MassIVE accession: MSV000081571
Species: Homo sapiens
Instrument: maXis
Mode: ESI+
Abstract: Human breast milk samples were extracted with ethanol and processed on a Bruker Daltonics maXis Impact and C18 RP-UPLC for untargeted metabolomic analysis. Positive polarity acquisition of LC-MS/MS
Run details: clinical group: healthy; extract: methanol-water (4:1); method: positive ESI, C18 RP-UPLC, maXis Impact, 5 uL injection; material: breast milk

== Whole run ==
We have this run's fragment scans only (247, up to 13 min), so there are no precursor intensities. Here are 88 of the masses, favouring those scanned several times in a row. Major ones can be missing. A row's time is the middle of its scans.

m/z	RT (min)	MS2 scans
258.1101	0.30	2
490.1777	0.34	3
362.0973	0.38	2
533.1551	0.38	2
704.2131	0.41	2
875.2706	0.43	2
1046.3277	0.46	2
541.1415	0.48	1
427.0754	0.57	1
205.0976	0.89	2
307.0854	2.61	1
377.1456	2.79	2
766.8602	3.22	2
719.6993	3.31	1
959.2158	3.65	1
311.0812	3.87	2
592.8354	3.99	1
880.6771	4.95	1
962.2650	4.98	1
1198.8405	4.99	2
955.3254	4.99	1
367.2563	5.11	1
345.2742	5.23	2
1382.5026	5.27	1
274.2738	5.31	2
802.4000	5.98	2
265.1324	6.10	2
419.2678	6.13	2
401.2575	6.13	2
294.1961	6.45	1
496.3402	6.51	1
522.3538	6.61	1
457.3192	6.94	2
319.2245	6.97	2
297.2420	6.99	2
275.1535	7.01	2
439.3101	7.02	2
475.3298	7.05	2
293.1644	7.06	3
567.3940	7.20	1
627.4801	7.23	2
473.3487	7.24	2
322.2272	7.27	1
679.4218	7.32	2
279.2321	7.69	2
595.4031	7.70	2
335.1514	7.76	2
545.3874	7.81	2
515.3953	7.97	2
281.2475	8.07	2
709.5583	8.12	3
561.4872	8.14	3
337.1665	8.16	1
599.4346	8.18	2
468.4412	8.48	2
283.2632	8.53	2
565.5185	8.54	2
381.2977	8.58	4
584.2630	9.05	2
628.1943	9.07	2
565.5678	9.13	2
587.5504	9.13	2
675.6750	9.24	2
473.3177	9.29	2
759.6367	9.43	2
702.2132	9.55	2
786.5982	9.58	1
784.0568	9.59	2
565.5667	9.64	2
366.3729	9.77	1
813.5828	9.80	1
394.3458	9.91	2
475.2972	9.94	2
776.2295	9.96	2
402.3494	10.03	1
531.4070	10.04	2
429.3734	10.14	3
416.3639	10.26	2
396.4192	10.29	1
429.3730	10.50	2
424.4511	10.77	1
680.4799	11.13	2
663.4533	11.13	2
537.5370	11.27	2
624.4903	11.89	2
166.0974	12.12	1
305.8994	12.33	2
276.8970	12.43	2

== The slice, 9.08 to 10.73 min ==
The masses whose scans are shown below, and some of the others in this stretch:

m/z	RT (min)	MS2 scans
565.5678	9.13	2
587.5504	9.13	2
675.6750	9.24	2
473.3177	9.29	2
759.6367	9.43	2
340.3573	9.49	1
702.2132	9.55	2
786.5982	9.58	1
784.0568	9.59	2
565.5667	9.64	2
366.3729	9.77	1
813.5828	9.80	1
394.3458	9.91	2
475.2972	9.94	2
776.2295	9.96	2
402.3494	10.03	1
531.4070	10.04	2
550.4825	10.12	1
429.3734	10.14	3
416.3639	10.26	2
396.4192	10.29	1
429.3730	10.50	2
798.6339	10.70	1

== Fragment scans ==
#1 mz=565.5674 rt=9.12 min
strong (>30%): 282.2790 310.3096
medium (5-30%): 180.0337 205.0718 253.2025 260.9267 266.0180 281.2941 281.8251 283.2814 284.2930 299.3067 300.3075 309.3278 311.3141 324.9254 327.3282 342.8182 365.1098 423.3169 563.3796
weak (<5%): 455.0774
Tentatively N-[2-(hexadecanoylamino)ethyl]octadecanamide, CCCCCCCCCCCCCCCCCC(=O)NCCNC(=O)CCCCCCCCCCCCCCC or a related isomer (C36H72N2O2, [M+H]+). This scan alone may not settle the call. Estimated probability 0.69.
Annotated peaks:
  310.3096 C20H40NO+
  309.3278 C20H41N2+
  299.3067 C18H39N2O+
  282.2790 C18H36NO+
  281.2941 C18H37N2+

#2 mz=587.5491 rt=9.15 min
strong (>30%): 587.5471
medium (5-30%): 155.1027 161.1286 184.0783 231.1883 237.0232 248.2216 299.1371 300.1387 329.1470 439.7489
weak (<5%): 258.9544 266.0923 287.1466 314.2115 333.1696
Comes out with scan 1, and the two masses fit one molecule, C36H72N2O2, as [M+H]+ there and [M+Na]+ here. The ion is then C36H72N2NaO2+.

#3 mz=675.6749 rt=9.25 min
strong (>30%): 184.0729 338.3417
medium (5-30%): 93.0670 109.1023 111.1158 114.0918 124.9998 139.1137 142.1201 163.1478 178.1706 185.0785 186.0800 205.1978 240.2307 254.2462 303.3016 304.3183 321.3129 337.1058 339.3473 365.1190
Fragments with one fitting formula: 163.1478 C12H19+, 114.0918 C6H12NO+. No formula scored well. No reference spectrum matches.

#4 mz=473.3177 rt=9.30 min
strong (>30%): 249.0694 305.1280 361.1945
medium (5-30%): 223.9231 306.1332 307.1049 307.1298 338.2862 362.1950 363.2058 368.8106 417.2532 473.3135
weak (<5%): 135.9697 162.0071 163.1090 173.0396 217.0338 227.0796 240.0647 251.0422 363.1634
The ion is C29H46O3P+. This scan alone may not settle the call.

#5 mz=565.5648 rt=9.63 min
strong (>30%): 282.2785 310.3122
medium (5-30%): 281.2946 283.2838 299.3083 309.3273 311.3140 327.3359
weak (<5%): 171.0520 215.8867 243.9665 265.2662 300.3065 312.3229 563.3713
Ion formula probably C36H73N2O2+. This spectrum alone may not be enough to confirm it.

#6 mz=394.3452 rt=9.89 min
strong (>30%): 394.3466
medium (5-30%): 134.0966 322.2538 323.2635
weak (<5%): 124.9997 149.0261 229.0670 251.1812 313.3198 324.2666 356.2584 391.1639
Tentatively DODPA, CC(C)(C)CC(C)(C)c1ccc(Nc2ccc(C(C)(C)CC(C)(C)C)cc2)cc1 (C28H43N, [M+H]+). Estimated probability 0.68. Likely class: Benzene and substituted derivatives.
Annotated peaks:
  394.3466 C28H44N+ precursor
  322.2538 C23H32N+
  134.0966 C9H12N+
Possible structures for C28H43N [M+H]+ (probability):
  DODPA, CC(C)(C)CC(C)(C)c1ccc(Nc2ccc(C(C)(C)CC(C)(C)C)cc2)cc1 (0.68)
  CCCCCC(C)(C)c1ccc(Nc2ccc(C(C)(C)CCCCC)cc2)cc1 (0.12)
  CCC(C)(C)C(C)(C)c1ccc(Nc2ccc(C(C)(C)C(C)(C)CC)cc2)cc1 (0.04)
  not listed (0.16)

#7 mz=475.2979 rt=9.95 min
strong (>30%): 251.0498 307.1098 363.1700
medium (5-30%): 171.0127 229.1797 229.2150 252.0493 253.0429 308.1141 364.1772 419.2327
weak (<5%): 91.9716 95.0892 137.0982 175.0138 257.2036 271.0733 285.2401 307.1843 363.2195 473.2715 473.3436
Tentatively bis(2,4-ditert-butylphenyl) hydrogen phosphate, CC(C)(C)c1ccc(OP(=O)(O)Oc2ccc(C(C)(C)C)cc2C(C)(C)C)c(C(C)(C)C)c1 (C28H43O4P, [M+H]+). Estimated probability 0.54. Likely class: Organic phosphoric acids and derivatives. This scan alone may not settle the call.
Annotated peaks:
  419.2327 C24H36O4P+
  363.1700 C20H28O4P+
  307.1098 C16H20O4P+
Possible structures for C28H43O4P [M+H]+ (probability):
  bis(2,4-ditert-butylphenyl) hydrogen phosphate, CC(C)(C)c1ccc(OP(=O)(O)Oc2ccc(C(C)(C)C)cc2C(C)(C)C)c(C(C)(C)C)c1 (0.54)
  not listed (0.46)

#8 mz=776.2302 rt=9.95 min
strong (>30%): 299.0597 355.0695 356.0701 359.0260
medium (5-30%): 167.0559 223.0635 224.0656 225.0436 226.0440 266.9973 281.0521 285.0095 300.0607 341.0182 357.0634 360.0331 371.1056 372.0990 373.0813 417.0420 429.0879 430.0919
Likely siloxane background ion. Estimated probability 0.95.

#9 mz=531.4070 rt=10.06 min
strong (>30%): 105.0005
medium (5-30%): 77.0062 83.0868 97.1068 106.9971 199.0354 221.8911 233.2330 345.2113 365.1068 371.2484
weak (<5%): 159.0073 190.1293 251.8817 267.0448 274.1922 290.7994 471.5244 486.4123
Ion formula probably C30H59O5S+. Estimated probability 0.76. Likely class: Carboxylic acids and derivatives.
Annotated peaks:
  106.9971 C2H3O5+
  105.0005 C3H5O2S+
  77.0062 C2H5OS+
Possible structures for C30H58O5S [M+H]+ (probability):
  Didodecyl 3,3'-sulphinylbispropionate, CCCCCCCCCCCCOC(=O)CC[S+]([O-])CCC(=O)OCCCCCCCCCCCC (0.39)
  CCCCCCCCCCCCOC(=O)CCSCC(O)C(=O)OCCCCCCCCCCCC (0.03)
  not listed (0.58)

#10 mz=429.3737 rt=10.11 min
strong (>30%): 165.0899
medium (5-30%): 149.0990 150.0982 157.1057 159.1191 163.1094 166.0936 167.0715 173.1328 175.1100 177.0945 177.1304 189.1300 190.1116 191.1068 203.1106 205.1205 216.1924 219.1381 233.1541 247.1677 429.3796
Ion formula probably C29H49O2+. Estimated probability 0.88.
Annotated peaks:
  233.1541 C15H21O2+
  219.1381 C14H19O2+
  191.1068 C12H15O2+
  173.1328 C13H17+
  165.0899 C10H13O2+

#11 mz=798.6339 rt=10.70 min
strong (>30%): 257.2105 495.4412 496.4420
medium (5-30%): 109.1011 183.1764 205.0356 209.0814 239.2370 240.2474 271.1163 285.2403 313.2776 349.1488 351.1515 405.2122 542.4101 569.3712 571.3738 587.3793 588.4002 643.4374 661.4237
Fragments with one fitting formula: 109.1011 C8H13+. No formula scored well. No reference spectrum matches.

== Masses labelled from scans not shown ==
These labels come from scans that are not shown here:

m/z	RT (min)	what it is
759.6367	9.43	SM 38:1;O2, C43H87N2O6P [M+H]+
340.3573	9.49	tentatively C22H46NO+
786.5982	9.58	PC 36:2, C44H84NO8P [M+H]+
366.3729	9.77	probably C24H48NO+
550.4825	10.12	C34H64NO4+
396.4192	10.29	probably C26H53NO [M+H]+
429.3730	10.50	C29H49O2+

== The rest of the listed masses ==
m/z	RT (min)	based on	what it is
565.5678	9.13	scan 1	tentatively N-[2-(hexadecanoylamino)ethyl]octadecanamide or an isomer, C36H72N2O2 [M+H]+, usually a lab contaminant
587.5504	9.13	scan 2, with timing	probably [M+Na]+ of the molecule that gives 565.5678 (tentatively N-[2-(hexadecanoylamino)ethyl]octadecanamide or an isomer), usually a lab contaminant
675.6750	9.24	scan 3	unlabelled
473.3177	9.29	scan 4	probably C29H46O3P+
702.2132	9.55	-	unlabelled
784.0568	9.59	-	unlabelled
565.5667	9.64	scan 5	tentatively C36H73N2O2+
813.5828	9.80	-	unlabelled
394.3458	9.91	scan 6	tentatively DODPA, C28H43N [M+H]+, usually a lab contaminant
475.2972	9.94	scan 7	tentatively bis(2,4-ditert-butylphenyl) hydrogen phosphate, C28H43O4P [M+H]+, usually a lab contaminant
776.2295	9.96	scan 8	probably a siloxane background ion
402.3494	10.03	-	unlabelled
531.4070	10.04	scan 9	tentatively C30H59O5S+
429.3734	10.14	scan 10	tentatively C29H49O2+
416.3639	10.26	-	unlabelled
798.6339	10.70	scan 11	unlabelled

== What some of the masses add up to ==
- At 9.13 min, 2 masses probably come from one molecule, tentatively N-[2-(hexadecanoylamino)ethyl]octadecanamide or an isomer (C36H72N2O2), usually a lab contaminant: 565.5678 [M+H]+ and 587.5504 [M+Na]+.